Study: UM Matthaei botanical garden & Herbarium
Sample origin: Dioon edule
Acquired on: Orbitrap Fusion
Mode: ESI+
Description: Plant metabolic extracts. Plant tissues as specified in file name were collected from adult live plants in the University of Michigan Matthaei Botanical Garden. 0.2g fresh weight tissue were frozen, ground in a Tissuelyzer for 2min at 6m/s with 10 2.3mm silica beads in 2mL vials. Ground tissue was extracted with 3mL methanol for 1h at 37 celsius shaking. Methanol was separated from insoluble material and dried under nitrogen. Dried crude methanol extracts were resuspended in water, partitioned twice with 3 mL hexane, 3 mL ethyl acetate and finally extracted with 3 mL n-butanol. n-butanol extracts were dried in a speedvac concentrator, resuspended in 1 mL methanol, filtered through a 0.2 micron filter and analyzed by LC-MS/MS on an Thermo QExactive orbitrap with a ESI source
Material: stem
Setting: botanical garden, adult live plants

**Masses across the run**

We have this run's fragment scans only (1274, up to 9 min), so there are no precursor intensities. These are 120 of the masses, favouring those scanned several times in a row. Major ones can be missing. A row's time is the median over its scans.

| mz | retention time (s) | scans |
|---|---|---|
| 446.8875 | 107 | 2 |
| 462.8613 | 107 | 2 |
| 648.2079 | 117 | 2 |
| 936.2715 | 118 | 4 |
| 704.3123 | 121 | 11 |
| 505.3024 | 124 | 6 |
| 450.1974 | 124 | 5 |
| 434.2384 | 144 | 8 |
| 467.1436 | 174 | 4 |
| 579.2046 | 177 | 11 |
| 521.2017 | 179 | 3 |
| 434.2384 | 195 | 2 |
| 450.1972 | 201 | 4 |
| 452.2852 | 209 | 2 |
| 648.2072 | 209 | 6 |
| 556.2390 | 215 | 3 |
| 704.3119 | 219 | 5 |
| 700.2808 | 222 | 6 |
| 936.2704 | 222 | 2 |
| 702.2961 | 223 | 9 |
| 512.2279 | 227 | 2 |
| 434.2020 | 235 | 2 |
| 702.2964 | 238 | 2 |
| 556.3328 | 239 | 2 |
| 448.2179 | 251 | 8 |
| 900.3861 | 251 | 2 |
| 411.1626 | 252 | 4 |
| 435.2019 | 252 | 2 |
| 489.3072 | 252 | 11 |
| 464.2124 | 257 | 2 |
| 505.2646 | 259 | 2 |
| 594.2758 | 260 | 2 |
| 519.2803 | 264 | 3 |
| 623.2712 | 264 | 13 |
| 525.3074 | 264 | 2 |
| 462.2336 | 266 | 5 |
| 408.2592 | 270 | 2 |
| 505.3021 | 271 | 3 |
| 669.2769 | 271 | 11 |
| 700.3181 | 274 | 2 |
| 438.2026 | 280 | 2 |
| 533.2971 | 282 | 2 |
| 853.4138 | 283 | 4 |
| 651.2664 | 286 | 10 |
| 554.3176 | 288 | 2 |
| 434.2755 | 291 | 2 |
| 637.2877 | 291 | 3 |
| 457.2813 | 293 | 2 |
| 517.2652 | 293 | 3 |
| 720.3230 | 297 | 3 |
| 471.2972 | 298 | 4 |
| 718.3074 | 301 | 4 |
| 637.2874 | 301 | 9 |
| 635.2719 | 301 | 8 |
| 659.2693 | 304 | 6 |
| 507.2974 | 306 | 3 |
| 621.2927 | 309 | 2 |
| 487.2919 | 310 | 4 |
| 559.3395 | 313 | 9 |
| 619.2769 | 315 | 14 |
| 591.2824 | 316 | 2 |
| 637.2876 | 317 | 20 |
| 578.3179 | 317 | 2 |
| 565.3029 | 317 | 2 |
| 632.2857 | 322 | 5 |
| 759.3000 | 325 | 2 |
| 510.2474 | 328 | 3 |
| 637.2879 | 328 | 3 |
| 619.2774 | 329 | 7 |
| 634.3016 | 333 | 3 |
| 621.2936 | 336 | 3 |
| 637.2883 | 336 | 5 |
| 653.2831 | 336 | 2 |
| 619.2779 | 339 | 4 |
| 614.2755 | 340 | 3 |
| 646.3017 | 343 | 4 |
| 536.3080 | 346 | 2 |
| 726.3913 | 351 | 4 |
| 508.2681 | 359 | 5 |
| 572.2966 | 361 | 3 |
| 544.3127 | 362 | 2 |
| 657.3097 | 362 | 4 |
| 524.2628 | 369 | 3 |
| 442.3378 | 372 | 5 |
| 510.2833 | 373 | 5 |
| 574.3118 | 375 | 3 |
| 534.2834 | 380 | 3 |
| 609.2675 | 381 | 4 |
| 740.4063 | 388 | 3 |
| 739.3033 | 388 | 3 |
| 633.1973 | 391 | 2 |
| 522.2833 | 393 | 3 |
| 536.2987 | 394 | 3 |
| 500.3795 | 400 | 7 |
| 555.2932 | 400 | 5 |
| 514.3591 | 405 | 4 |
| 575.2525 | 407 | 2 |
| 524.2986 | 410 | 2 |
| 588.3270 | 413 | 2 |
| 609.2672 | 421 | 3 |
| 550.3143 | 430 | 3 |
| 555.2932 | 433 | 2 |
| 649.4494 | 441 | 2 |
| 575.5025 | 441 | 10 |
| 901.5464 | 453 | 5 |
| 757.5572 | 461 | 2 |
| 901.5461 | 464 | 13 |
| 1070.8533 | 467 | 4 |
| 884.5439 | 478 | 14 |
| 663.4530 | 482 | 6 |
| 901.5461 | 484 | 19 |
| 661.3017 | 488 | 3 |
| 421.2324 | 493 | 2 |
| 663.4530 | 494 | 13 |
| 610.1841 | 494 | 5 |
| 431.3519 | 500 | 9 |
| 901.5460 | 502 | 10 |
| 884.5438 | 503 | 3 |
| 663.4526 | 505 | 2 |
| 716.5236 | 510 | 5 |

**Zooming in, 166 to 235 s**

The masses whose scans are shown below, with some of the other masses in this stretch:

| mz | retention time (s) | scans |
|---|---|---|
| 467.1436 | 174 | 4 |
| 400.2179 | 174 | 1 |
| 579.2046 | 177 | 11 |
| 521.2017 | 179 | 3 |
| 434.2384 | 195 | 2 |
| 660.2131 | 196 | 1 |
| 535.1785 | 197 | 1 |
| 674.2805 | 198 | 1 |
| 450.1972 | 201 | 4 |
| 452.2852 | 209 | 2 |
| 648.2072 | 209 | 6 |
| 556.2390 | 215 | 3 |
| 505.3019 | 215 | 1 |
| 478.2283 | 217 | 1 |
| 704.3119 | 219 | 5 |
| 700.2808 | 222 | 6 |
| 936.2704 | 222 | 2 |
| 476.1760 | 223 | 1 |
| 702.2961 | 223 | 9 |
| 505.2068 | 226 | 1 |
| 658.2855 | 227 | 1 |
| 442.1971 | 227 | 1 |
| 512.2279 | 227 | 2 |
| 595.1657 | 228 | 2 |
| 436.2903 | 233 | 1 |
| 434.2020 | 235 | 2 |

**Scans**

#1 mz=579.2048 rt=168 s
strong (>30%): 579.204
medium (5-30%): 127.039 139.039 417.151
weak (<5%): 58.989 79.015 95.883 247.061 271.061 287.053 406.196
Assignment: Best ion formula, uncertain: C26H36NaO13+.
Assigned peaks:
m/z 79.015 C3H4NaO+
m/z 127.039 C6H7O3+
m/z 139.039 C7H7O3+
m/z 271.061 C15H11O5+
m/z 287.053 C13H12NaO6+
m/z 406.196 C20H31NaO7+•
m/z 417.151 C20H26NaO8+
m/z 579.204 precursor
Candidates for C26H36O13 [M+Na]+, with the chance of each:
Glaucarubolone 15-O-glucopyranoside, CC1=CC(=O)C(O)C2(C)C1CC1OC(=O)C(OC3OC(CO)C(O)C(O)C3O)C3C(C)C(O)C4(O)OCC13C42 (0.11)
none of these (0.89)

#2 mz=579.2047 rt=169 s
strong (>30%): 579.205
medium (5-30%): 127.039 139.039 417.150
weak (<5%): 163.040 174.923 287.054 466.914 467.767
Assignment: Ion formula C26H36NaO13+; adduct and structure open. This scan alone may not settle the call.

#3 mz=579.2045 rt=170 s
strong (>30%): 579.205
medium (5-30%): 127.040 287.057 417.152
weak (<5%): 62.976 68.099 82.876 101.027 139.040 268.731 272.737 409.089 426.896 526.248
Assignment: Best ion formula, uncertain: C26H36NaO13+.

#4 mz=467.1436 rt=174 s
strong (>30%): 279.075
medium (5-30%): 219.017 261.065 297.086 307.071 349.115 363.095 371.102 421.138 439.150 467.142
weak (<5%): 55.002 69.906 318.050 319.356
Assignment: Neutral losses: CO to 439.150, CH2O2 to 421.138.

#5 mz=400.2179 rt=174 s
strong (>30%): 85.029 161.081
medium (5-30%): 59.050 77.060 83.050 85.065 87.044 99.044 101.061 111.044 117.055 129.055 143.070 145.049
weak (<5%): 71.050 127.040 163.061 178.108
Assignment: Best ion formula, uncertain: C16H34NO10+.
Assigned peaks:
m/z 59.050 C3H7O+
m/z 71.050 C4H7O+
m/z 77.060 C3H9O2+
m/z 83.050 C5H7O+
m/z 85.029 C4H5O2+
m/z 85.065 C5H9O+
m/z 87.044 C4H7O2+
m/z 99.044 C5H7O2+
m/z 101.061 C5H9O2+
m/z 111.044 C6H7O2+
m/z 117.055 C5H9O3+
m/z 129.055 C6H9O3+
m/z 143.070 C7H11O3+
m/z 145.049 C6H9O4+
m/z 161.081 C7H13O4+
m/z 163.061 C6H11O5+
m/z 178.108 C7H16NO4+

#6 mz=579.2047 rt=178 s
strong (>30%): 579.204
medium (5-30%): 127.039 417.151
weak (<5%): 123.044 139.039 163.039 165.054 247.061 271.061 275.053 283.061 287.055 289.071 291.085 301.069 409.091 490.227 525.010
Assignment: Best ion formula, uncertain: C26H36NaO13+.
Assigned peaks:
m/z 123.044 C7H7O2+
m/z 127.039 C6H7O3+
m/z 139.039 C7H7O3+
m/z 163.039 C9H7O3+
m/z 165.054 C9H9O3+
m/z 247.061 C13H11O5+
m/z 271.061 C15H11O5+
m/z 275.053 C12H12NaO6+
m/z 283.061 C16H11O5+
m/z 287.055 C15H11O6+
m/z 289.071 C15H13O6+
m/z 301.069 C14H14NaO6+
m/z 417.151 C20H26NaO8+
m/z 579.204 precursor

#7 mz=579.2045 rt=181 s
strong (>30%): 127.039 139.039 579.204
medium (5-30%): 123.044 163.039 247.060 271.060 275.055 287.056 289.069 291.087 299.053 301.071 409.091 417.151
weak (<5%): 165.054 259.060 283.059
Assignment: Best ion formula, uncertain: C26H36NaO13+.
Assigned peaks:
m/z 123.044 C7H7O2+
m/z 127.039 C6H7O3+
m/z 139.039 C7H7O3+
m/z 163.039 C9H7O3+
m/z 165.054 C9H9O3+
m/z 247.060 C13H11O5+
m/z 259.060 C14H11O5+
m/z 271.060 C15H11O5+
m/z 275.055 C14H11O6+
m/z 287.056 C15H11O6+
m/z 291.087 C15H15O6+
m/z 299.053 C14H12NaO6+
m/z 301.071 C16H13O6+
m/z 417.151 C20H26NaO8+
m/z 579.204 precursor

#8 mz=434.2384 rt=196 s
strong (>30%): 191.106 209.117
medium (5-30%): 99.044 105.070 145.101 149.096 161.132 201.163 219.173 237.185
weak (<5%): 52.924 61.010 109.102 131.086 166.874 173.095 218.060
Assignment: Likely formula C20H32O9 ([M+NH4]+, ion C20H36NO9+).
Assigned peaks:
m/z 99.044 C5H7O2+
m/z 105.070 C8H9+
m/z 109.102 C8H13+
m/z 131.086 C10H11+
m/z 145.101 C11H13+
m/z 149.096 C10H13O+
m/z 161.132 C12H17+
m/z 173.095 C12H13O+
m/z 191.106 C12H15O2+
m/z 201.163 C15H21+
m/z 209.117 C12H17O3+
m/z 218.060 C15H8NO+
m/z 237.185 C15H25O2+

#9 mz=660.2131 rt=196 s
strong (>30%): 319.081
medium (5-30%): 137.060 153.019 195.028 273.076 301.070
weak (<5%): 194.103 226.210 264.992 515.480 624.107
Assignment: Likely formula C28H34O17 ([M+NH4]+, ion C28H38NO17+).
Assigned peaks:
m/z 137.060 C8H9O2+
m/z 153.019 C7H5O4+
m/z 195.028 C9H7O5+
m/z 273.076 C15H13O5+
m/z 301.070 C16H13O6+
m/z 319.081 C16H15O7+

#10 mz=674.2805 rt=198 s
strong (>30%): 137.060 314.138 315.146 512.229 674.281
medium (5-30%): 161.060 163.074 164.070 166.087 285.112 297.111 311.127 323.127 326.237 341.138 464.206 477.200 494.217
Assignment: Neutral losses: C6H10O5 to 512.229, C6H12O6 to 494.217. Small ions: 166.087 C9H12NO2+, 137.060 C8H9O2+.

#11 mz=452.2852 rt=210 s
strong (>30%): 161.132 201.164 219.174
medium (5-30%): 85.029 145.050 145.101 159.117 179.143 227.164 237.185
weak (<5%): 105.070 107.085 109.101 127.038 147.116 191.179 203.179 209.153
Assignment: Likely formula C21H38O9 ([M+NH4]+, ion C21H42NO9+).
Assigned peaks:
m/z 85.029 C4H5O2+
m/z 105.070 C8H9+
m/z 145.050 C6H9O4+
m/z 145.101 C11H13+
m/z 159.117 C12H15+
m/z 161.132 C12H17+
m/z 179.143 C12H19O+
m/z 201.164 C15H21+
m/z 219.174 C15H23O+
m/z 227.164 C13H23O3+
m/z 237.185 C15H25O2+

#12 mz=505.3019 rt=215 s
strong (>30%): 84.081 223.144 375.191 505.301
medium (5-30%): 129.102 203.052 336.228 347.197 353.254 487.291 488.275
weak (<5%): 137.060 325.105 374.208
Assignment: Best ion formula, uncertain: C26H41N4O6+.
Assigned peaks:
m/z 84.081 C5H10N+
m/z 129.102 C6H13N2O+
m/z 223.144 C12H19N2O2+
m/z 336.228 C18H30N3O3+
m/z 347.197 C19H27N2O4+
m/z 353.254 C18H33N4O3+
m/z 374.208 C20H28N3O4+
m/z 375.191 C20H27N2O5+
m/z 487.291 C26H39N4O5+ loss of H2O
m/z 488.275 C26H38N3O6+ loss of NH3
m/z 505.301 precursor

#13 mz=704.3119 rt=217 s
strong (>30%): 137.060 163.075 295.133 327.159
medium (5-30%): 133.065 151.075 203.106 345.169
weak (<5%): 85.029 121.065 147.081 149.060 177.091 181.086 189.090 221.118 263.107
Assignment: Likely formula C32H46O16 ([M+NH4]+, ion C32H50NO16+).
Assigned peaks:
m/z 85.029 C4H5O2+
m/z 133.065 C9H9O+
m/z 137.060 C8H9O2+
m/z 147.081 C10H11O+
m/z 151.075 C9H11O2+
m/z 163.075 C10H11O2+
m/z 189.090 C12H13O2+
m/z 203.106 C13H15O2+
m/z 295.133 C19H19O3+
m/z 327.159 C20H23O4+
m/z 345.169 C20H25O5+

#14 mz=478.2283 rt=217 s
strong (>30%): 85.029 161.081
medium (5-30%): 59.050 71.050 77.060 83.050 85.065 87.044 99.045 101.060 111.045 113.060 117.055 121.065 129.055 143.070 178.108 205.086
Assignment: Likely formula C21H32O11 ([M+NH4]+, ion C21H36NO11+).
Assigned peaks:
m/z 59.050 C3H7O+
m/z 71.050 C4H7O+
m/z 77.060 C3H9O2+
m/z 83.050 C5H7O+
m/z 85.029 C4H5O2+
m/z 85.065 C5H9O+
m/z 87.044 C4H7O2+
m/z 99.045 C5H7O2+
m/z 101.060 C5H9O2+
m/z 111.045 C6H7O2+
m/z 113.060 C6H9O2+
m/z 117.055 C5H9O3+
m/z 121.065 C8H9O+
m/z 129.055 C6H9O3+
m/z 143.070 C7H11O3+
m/z 161.081 C7H13O4+
m/z 178.108 C7H16NO4+
m/z 205.086 C12H13O3+
Candidates for C21H32O11 [M+NH4]+, with the chance of each:
Cc1ccc(CCOC2OC(COC3OC(C)C(O)C(O)C3O)C(O)C(O)C2O)cc1O (0.10)
Cc1cc(CCOC2OC(COC3OC(C)C(O)C(O)C3O)C(O)C(O)C2O)ccc1O (0.05)
none of these (0.85)

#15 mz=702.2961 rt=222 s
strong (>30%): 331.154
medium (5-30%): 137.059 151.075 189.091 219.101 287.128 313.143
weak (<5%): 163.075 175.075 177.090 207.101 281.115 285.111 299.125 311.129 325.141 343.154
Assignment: Likely formula C32H44O16 ([M+NH4]+, ion C32H48NO16+).
Assigned peaks:
m/z 137.059 C8H9O2+
m/z 151.075 C9H11O2+
m/z 189.091 C12H13O2+
m/z 219.101 C13H15O3+
m/z 287.128 C17H19O4+
m/z 313.143 C19H21O4+
m/z 331.154 C19H23O5+
m/z 343.154 C20H23O5+

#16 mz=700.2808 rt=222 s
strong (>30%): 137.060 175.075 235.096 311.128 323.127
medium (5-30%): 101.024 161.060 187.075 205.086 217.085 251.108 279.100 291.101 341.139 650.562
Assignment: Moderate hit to Pinoresinol diglucoside, COc1cc(C2OCC3C(c4ccc(OC5OC(CO)C(O)C(O)C5O)c(OC)c4)OCC23)ccc1OC1OC(CO)C(O)C(O)C1O; C32H42O16 as [M+NH4]+. The formula is firmer than the structure.
Assigned peaks:
m/z 137.060 C8H9O2+
m/z 175.075 C11H11O2+
m/z 187.075 C12H11O2+
m/z 205.086 C12H13O3+
m/z 217.085 C13H13O3+
m/z 235.096 C13H15O4+
m/z 291.101 C19H15O3+
m/z 311.128 C19H19O4+
m/z 323.127 C20H19O4+
m/z 341.139 C20H21O5+

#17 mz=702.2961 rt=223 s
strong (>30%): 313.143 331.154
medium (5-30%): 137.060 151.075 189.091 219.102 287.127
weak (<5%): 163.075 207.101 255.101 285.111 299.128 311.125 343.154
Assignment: Likely formula C32H44O16 ([M+NH4]+, ion C32H48NO16+).
Assigned peaks:
m/z 137.060 C8H9O2+
m/z 151.075 C9H11O2+
m/z 163.075 C10H11O2+
m/z 189.091 C12H13O2+
m/z 219.102 C13H15O3+
m/z 285.111 C17H17O4+
m/z 287.127 C17H19O4+
m/z 313.143 C19H21O4+
m/z 331.154 C19H23O5+

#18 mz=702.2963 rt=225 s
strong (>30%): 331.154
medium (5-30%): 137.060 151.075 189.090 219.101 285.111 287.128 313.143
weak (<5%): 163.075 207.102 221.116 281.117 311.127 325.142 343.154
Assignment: Likely formula C32H44O16 ([M+NH4]+, ion C32H48NO16+). Likely class: 2-arylbenzofuran flavonoids.
Assigned peaks:
m/z 137.060 C8H9O2+
m/z 151.075 C9H11O2+
m/z 189.090 C12H13O2+
m/z 219.101 C13H15O3+
m/z 287.128 C17H19O4+
m/z 313.143 C19H21O4+
m/z 331.154 C19H23O5+

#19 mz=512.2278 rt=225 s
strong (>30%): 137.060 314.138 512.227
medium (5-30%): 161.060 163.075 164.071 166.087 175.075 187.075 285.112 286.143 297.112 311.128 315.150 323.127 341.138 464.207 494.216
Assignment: Ion formula C28H34NO8+; adduct and structure open.
Assigned peaks:
m/z 137.060 C8H9O2+
m/z 161.060 C10H9O2+
m/z 163.075 C10H11O2+
m/z 164.071 C9H10NO2+
m/z 166.087 C9H12NO2+
m/z 175.075 C11H11O2+
m/z 187.075 C12H11O2+
m/z 285.112 C17H17O4+
m/z 286.143 C17H20NO3+
m/z 297.112 C18H17O4+
m/z 311.128 C19H19O4+
m/z 314.138 C18H20NO4+
m/z 323.127 C20H19O4+
m/z 341.138 C20H21O5+
m/z 464.207 C27H30NO6+ loss of CH4O2
m/z 494.216 C28H32NO7+ loss of H2O
m/z 512.227 precursor

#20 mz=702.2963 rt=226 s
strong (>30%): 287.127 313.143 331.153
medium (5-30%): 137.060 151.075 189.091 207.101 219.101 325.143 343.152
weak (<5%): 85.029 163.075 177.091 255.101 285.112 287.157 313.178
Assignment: Likely formula C32H44O16 ([M+NH4]+, ion C32H48NO16+). Likely class: 2-arylbenzofuran flavonoids.
Assigned peaks:
m/z 137.060 C8H9O2+
m/z 151.075 C9H11O2+
m/z 163.075 C10H11O2+
m/z 189.091 C12H13O2+
m/z 207.101 C12H15O3+
m/z 219.101 C13H15O3+
m/z 255.101 C16H15O3+
m/z 285.112 C17H17O4+
m/z 287.127 C17H19O4+
m/z 313.143 C19H21O4+
m/z 325.143 C20H21O4+
m/z 331.153 C19H23O5+

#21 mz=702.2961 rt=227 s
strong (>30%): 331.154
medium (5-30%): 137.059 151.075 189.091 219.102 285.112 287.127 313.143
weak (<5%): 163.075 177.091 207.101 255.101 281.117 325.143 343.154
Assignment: Likely formula C32H44O16 ([M+NH4]+, ion C32H48NO16+). Likely class: 2-arylbenzofuran flavonoids.
Assigned peaks:
m/z 137.059 C8H9O2+
m/z 151.075 C9H11O2+
m/z 163.075 C10H11O2+
m/z 189.091 C12H13O2+
m/z 207.101 C12H15O3+
m/z 219.102 C13H15O3+
m/z 285.112 C17H17O4+
m/z 287.127 C17H19O4+
m/z 313.143 C19H21O4+
m/z 331.154 C19H23O5+
m/z 343.154 C20H23O5+

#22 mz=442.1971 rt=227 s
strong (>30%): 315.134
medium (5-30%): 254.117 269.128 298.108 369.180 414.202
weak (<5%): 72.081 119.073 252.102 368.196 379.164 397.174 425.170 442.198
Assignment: Likely formula C23H27N3O6 ([M+H]+, ion C23H28N3O6+).
Assigned peaks:
m/z 254.117 C16H16NO2+
m/z 269.128 C16H17N2O2+
m/z 298.108 C17H16NO4+
m/z 315.134 C17H19N2O4+
m/z 368.196 C21H26N3O3+ loss of C2H2O3
m/z 414.202 C22H28N3O5+ loss of CO
m/z 442.198 precursor
Candidates for C23H27N3O6 [M+H]+, with the chance of each:
CC(C)C1NC(=O)C(N)Cc2ccc(O)c(c2)Oc2ccc(cc2)CC(C(=O)O)NC1=O (in silico) (0.17)
none of these (0.83)

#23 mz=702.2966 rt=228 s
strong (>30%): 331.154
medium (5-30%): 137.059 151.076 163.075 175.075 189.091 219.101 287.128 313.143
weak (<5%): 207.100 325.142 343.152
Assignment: Likely formula C32H44O16 ([M+NH4]+, ion C32H48NO16+).
Assigned peaks:
m/z 137.059 C8H9O2+
m/z 151.076 C9H11O2+
m/z 163.075 C10H11O2+
m/z 175.075 C11H11O2+
m/z 189.091 C12H13O2+
m/z 219.101 C13H15O3+
m/z 287.128 C17H19O4+
m/z 313.143 C19H21O4+
m/z 331.154 C19H23O5+

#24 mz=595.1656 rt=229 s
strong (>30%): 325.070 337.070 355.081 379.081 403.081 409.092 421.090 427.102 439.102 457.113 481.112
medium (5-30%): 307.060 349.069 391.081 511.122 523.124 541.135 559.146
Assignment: C27H30O15, seen as [M+H]+. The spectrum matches Vicenin 2, O=c1cc(-c2ccc(O)cc2)oc2c(C3OC(CO)C(O)C(O)C3O)c(O)c(C3OC(CO)C(O)C(O)C3O)c(O)c12 (MSI level 2). Isomers are not excluded.
Assigned peaks:
m/z 307.060 C18H11O5+
m/z 325.070 C18H13O6+
m/z 337.070 C19H13O6+
m/z 355.081 C19H15O7+
m/z 427.102 C22H19O9+
m/z 457.113 C23H21O10+
m/z 481.112 C25H21O10+
m/z 523.124 C27H23O11+
m/z 541.135 C27H25O12+ loss of 3 H2O
m/z 559.146 C27H27O13+ loss of 2 H2O

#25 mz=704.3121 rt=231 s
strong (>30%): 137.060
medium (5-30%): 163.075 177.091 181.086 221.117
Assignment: Likely formula C32H46O16 ([M+NH4]+, ion C32H50NO16+).
Assigned peaks:
m/z 137.060 C8H9O2+
m/z 163.075 C10H11O2+
m/z 177.091 C11H13O2+
m/z 181.086 C10H13O3+
m/z 221.117 C13H17O3+

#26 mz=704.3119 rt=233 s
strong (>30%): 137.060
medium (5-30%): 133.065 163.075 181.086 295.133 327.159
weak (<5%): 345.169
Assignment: Likely formula C32H46O16 ([M+NH4]+, ion C32H50NO16+). Likely class: Lignan glycosides.
Assigned peaks:
m/z 133.065 C9H9O+
m/z 137.060 C8H9O2+
m/z 163.075 C10H11O2+
m/z 181.086 C10H13O3+
m/z 295.133 C19H19O3+
m/z 327.159 C20H23O4+

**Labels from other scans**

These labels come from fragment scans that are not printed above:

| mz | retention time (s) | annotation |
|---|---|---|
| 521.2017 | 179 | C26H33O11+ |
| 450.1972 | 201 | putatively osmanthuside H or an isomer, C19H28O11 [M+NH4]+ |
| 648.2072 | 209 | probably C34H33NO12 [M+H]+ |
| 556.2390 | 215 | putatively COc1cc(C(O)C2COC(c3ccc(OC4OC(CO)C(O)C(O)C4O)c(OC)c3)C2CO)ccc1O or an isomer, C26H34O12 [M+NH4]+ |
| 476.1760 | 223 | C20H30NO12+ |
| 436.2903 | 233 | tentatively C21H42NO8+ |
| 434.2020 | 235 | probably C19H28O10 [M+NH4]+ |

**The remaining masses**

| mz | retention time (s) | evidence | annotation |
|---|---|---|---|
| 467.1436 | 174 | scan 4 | unknown |
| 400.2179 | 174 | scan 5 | tentatively C16H34NO10+ |
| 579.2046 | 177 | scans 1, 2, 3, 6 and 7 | tentatively C26H36NaO13+ |
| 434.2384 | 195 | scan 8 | probably C20H32O9 [M+NH4]+ |
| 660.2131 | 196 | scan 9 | probably C28H34O17 [M+NH4]+ |
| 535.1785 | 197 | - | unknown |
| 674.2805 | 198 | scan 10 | unknown |
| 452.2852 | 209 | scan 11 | probably C21H38O9 [M+NH4]+ |
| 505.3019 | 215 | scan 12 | tentatively C26H41N4O6+ |
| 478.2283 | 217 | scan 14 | probably C21H32O11 [M+NH4]+ |
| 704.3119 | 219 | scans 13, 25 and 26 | probably C32H46O16 [M+NH4]+ |
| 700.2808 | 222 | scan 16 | tentatively Pinoresinol diglucoside or an isomer, C32H42O16 [M+NH4]+ |
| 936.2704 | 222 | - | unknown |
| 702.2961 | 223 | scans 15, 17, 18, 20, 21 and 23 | probably C32H44O16 [M+NH4]+ |
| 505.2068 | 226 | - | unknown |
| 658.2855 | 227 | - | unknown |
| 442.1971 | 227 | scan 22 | probably C23H27N3O6 [M+H]+ |
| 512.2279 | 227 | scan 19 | C28H34NO8+ |
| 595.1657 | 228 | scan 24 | putatively Vicenin 2, C27H30O15 [M+H]+ |